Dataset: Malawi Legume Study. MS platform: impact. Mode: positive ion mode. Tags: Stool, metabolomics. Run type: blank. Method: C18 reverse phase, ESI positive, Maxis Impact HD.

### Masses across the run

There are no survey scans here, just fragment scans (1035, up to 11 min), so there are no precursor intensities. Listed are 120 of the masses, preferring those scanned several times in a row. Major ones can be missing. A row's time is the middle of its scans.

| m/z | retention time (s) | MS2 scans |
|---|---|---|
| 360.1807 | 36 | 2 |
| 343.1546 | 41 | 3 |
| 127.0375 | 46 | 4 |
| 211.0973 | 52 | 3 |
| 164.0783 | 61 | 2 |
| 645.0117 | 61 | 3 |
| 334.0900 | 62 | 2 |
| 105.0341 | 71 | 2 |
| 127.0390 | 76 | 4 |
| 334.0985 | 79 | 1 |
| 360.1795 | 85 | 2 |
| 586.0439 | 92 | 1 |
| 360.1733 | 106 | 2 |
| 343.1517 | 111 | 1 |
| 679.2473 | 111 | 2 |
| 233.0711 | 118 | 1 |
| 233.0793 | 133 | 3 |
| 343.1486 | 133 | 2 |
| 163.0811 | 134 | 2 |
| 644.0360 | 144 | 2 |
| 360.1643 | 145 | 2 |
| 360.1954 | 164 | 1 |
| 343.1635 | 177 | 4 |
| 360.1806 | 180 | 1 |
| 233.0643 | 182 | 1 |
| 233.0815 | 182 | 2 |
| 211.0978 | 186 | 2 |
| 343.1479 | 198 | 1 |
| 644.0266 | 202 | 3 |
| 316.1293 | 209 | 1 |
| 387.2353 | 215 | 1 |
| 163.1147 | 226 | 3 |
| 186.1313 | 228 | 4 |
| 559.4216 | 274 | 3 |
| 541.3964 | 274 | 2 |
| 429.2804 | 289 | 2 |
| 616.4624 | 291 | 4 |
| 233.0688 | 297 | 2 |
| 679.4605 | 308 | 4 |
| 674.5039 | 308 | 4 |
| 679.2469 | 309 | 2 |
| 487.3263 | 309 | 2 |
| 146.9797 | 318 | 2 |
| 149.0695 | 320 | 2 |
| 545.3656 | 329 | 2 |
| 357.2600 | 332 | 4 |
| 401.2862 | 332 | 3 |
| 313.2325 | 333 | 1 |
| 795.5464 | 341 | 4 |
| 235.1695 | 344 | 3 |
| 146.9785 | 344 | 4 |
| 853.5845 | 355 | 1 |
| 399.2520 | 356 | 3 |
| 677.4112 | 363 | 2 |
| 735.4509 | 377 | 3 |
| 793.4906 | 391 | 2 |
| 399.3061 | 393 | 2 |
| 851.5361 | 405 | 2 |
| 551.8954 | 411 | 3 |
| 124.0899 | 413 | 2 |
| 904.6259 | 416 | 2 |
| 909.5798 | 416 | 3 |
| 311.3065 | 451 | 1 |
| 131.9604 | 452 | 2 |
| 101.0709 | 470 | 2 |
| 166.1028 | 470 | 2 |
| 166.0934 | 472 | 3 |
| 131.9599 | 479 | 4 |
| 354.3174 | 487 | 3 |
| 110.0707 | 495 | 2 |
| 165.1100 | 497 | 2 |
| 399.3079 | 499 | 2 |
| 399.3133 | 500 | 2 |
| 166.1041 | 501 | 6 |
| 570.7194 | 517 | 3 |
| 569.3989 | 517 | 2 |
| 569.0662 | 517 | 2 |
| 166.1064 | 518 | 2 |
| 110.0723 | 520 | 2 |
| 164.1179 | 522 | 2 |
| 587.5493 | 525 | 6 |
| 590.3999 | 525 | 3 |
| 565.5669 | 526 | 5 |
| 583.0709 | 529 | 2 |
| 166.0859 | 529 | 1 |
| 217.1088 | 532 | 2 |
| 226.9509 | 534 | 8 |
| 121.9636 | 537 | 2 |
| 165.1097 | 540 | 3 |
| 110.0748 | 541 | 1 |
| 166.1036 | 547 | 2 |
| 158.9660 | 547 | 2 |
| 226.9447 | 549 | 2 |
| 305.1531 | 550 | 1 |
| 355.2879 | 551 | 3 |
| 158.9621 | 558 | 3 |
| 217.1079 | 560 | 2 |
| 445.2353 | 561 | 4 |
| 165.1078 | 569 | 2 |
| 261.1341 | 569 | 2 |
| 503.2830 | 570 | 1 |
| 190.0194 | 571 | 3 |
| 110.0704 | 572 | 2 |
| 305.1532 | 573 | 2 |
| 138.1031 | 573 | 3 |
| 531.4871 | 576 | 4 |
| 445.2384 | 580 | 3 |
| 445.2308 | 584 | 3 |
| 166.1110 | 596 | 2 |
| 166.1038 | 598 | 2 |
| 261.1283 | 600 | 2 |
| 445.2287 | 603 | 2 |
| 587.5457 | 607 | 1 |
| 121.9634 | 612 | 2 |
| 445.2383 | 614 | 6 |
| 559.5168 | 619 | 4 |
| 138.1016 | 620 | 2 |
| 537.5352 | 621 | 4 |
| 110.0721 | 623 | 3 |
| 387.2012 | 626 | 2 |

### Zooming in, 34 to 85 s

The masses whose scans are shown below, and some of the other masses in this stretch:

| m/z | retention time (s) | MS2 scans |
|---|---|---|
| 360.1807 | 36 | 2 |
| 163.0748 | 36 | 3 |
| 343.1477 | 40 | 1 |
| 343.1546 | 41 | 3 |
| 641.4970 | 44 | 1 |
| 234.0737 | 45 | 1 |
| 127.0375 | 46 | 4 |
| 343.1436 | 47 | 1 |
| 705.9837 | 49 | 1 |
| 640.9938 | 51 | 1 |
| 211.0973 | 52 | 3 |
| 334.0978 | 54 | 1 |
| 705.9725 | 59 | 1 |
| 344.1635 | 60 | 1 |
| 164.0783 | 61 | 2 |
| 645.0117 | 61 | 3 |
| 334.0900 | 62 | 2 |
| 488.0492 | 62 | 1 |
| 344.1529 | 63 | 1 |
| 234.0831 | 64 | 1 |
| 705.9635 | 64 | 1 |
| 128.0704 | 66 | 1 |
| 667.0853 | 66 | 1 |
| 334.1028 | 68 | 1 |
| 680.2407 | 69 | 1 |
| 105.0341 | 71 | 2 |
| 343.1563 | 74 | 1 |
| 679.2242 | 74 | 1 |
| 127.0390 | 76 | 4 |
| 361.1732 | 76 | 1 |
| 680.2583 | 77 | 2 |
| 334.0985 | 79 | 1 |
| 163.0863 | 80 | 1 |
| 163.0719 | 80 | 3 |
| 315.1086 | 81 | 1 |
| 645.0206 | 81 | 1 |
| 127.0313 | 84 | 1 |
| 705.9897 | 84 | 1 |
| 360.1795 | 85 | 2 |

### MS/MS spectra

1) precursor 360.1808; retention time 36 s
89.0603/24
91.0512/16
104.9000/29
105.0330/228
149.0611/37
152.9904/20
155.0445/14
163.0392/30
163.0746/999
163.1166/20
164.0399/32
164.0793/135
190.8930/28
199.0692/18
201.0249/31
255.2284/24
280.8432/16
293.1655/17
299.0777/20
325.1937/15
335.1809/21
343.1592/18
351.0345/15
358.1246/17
Ion formula C20H26NO5+; adduct and structure open. This scan alone may not settle the call.
Annotated peaks:
  105.0330 C7H5O+
  163.0746 C10H11O2+ loss of C10H15NO3

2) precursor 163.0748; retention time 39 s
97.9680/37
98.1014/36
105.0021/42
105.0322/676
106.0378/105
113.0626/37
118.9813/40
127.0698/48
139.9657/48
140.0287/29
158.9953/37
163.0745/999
Ion formula C10H11O2+; adduct and structure open. This scan alone may not settle the call.

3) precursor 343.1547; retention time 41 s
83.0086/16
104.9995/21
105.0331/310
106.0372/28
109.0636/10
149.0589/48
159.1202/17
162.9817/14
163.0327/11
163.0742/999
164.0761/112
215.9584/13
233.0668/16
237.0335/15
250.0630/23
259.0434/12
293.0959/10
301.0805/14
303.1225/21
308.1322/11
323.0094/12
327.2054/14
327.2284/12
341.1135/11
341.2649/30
Tentatively Di(propylene glycol) dibenzoate, CC(COCC(C)OC(=O)c1ccccc1)OC(=O)c1ccccc1 or a related isomer (C20H22O5, [M+H]+). This scan alone may not settle the call.
Structure candidates for C20H22O5 [M+H]+, most likely first:
  Di(propylene glycol) dibenzoate, CC(COCC(C)OC(=O)c1ccccc1)OC(=O)c1ccccc1, p=0.46
  2-(2-benzoyloxypropoxy)propyl benzoate, CC(COC(=O)c1ccccc1)OCC(C)OC(=O)c1ccccc1, p=0.08
  3-(3-benzoyloxypropoxy)propyl benzoate, O=C(OCCCOCCCOC(=O)c1ccccc1)c1ccccc1, p=0.06
  not listed, p=0.40
Annotated peaks:
  105.0331 C7H5O+
  149.0589 C9H9O2+ loss of C11H14O3
  163.0742 C10H11O2+ loss of C10H12O3

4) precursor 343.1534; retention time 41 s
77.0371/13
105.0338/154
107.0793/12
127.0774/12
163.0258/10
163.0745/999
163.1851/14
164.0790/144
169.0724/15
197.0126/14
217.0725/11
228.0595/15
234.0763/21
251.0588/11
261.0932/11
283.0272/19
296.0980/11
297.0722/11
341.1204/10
Tentatively Di(propylene glycol) dibenzoate, CC(COCC(C)OC(=O)c1ccccc1)OC(=O)c1ccccc1 or a related isomer (C20H22O5, [M+H]+). This scan alone may not settle the call.
Structure candidates for C20H22O5 [M+H]+, most likely first:
  Di(propylene glycol) dibenzoate, CC(COCC(C)OC(=O)c1ccccc1)OC(=O)c1ccccc1, p=0.46
  2-(2-benzoyloxypropoxy)propyl benzoate, CC(COC(=O)c1ccccc1)OCC(C)OC(=O)c1ccccc1, p=0.08
  3-(3-benzoyloxypropoxy)propyl benzoate, O=C(OCCCOCCCOC(=O)c1ccccc1)c1ccccc1, p=0.06
  not listed, p=0.40
Annotated peaks:
  105.0338 C7H5O+
  163.0745 C10H11O2+ loss of C10H12O3

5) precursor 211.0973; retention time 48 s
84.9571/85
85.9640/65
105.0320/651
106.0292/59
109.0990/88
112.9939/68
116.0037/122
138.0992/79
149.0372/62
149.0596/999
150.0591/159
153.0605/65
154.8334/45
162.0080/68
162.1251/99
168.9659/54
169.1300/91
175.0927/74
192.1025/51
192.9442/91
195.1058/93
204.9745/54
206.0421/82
Tentatively 2-(2-Hydroxyethoxy)ethyl benzoate, O=C(OCCOCCO)c1ccccc1 (C11H14O4, [M+H]+). Likely class: Benzene and substituted derivatives. This scan alone may not settle the call.
Structure candidates for C11H14O4 [M+H]+, most likely first:
  2-(2-Hydroxyethoxy)ethyl benzoate, O=C(OCCOCCO)c1ccccc1, p=0.66
  not listed, p=0.34
Annotated peaks:
  149.0596 C9H9O2+ loss of C2H6O2

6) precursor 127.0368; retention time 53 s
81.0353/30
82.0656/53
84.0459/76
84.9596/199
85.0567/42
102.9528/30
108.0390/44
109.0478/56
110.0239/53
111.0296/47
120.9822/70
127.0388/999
Not annotated.

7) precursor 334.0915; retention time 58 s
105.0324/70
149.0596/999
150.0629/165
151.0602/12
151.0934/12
Unassigned.

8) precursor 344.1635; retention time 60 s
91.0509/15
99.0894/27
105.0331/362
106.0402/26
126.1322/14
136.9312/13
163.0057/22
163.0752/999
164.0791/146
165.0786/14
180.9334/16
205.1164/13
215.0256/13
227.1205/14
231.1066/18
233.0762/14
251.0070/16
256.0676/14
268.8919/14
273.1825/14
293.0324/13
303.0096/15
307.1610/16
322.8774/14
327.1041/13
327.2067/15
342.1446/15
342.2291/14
Tentative formulas, best first: C15H26N3O4S+, score 0.19.

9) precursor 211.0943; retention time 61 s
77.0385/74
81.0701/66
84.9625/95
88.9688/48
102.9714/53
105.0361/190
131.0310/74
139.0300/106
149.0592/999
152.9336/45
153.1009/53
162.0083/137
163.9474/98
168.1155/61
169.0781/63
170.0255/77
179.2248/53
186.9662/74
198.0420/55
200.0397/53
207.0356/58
Small ions: 81.0701 C6H9+.

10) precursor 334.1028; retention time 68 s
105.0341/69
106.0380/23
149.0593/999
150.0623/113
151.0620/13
Tentative formulas, best first: C15H16N3O6+, score 0.37.

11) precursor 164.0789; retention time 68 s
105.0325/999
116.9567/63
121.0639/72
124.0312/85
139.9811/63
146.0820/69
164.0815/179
Ion formula probably C10H11O2+. The selected precursor is its M+1 isotope peak.

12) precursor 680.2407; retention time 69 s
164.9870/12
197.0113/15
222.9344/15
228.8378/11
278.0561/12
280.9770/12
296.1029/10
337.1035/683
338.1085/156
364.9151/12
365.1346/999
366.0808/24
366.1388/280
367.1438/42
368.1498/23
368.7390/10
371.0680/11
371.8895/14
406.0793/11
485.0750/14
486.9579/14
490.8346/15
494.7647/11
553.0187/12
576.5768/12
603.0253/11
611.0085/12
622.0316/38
Tentative formulas, best first: C28H42NO18+, score 0.45.

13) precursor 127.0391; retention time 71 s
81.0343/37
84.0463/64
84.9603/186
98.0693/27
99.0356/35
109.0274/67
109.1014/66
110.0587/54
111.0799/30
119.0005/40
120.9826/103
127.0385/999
Ion formula probably C6H7O3+.

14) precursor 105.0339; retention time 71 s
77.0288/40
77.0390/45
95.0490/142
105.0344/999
Likely formula C7H4O ([M+H]+, ion C7H5O+).

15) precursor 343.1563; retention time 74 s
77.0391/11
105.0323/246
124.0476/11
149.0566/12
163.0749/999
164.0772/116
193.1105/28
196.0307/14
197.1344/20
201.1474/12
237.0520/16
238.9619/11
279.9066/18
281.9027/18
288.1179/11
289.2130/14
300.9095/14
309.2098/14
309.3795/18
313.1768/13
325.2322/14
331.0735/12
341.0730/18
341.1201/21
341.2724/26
Tentatively Di(propylene glycol) dibenzoate, CC(COCC(C)OC(=O)c1ccccc1)OC(=O)c1ccccc1 (C20H22O5, [M+H]+). This scan alone may not settle the call.
Structure candidates for C20H22O5 [M+H]+, most likely first:
  Di(propylene glycol) dibenzoate, CC(COCC(C)OC(=O)c1ccccc1)OC(=O)c1ccccc1, p=0.52
  3-(3-benzoyloxypropoxy)propyl benzoate, O=C(OCCCOCCCOC(=O)c1ccccc1)c1ccccc1, p=0.12
  2-(2-benzoyloxypropoxy)propyl benzoate, CC(COC(=O)c1ccccc1)OCC(C)OC(=O)c1ccccc1, p=0.11
  not listed, p=0.25
Annotated peaks:
  105.0323 C7H5O+
  163.0749 C10H11O2+ loss of C10H12O3

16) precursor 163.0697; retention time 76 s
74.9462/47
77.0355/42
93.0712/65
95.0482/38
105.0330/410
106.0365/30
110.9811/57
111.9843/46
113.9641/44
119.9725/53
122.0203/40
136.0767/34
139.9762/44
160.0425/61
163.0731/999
No annotation.

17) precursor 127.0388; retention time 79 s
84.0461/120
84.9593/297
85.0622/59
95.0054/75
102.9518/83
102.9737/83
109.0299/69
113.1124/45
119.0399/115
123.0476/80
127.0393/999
Ion formula probably C6H7O3+.

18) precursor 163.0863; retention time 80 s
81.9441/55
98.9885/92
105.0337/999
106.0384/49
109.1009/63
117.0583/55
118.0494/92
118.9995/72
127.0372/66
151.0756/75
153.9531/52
Likely formula C9H10N2O ([M+H]+, ion C9H11N2O+). Likely class: Benzene and substituted derivatives.
Annotated peaks:
  105.0337 C7H5O+ loss of C2H6N2

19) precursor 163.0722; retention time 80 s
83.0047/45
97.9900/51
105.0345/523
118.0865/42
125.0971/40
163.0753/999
Unknown.

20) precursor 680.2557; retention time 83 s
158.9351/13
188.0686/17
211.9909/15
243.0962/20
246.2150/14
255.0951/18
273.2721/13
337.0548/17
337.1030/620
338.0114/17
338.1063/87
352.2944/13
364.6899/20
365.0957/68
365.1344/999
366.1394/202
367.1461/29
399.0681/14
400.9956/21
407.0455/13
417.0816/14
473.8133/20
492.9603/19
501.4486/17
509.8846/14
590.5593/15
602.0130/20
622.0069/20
Tentative formulas, best first: C32H42NO15+, score 0.26.

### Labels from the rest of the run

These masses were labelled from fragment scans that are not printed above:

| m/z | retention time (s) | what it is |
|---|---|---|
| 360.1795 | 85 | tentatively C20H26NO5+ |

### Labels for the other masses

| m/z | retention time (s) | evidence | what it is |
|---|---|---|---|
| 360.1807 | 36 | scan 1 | probably C20H26NO5+ |
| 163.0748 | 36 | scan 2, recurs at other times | probably C10H11O2+ (perhaps background, or a peak's tail) |
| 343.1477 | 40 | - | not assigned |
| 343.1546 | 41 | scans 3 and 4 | tentatively Di(propylene glycol) dibenzoate or an isomer, C20H22O5 [M+H]+, usually a lab contaminant |
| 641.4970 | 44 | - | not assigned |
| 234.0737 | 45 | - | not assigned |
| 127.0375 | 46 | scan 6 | not assigned |
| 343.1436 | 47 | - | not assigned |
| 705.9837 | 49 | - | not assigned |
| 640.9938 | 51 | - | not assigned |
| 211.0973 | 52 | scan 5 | tentatively 2-(2-Hydroxyethoxy)ethyl benzoate, C11H14O4 [M+H]+, usually a lab contaminant |
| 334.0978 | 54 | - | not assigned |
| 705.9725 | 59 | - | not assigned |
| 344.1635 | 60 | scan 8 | not assigned |
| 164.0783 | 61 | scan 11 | perhaps an isotope peak of C10H11O2+ |
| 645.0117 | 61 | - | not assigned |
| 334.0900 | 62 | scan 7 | not assigned |
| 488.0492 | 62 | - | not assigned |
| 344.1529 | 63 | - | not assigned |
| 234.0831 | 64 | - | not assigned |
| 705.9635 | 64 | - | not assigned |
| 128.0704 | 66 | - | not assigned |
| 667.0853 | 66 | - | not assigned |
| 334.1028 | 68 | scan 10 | not assigned |
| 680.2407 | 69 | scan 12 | not assigned |
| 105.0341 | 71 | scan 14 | probably C7H4O [M+H]+ |
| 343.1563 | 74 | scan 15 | tentatively Di(propylene glycol) dibenzoate, C20H22O5 [M+H]+, usually a lab contaminant |
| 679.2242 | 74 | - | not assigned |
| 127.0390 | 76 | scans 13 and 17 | tentatively C6H7O3+ |
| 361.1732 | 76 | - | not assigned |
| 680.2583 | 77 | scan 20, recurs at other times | not assigned (perhaps background, or a peak's tail) |
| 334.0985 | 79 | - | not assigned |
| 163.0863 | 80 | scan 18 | probably C9H10N2O [M+H]+ |
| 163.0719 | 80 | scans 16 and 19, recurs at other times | not assigned (perhaps background, or a peak's tail) |
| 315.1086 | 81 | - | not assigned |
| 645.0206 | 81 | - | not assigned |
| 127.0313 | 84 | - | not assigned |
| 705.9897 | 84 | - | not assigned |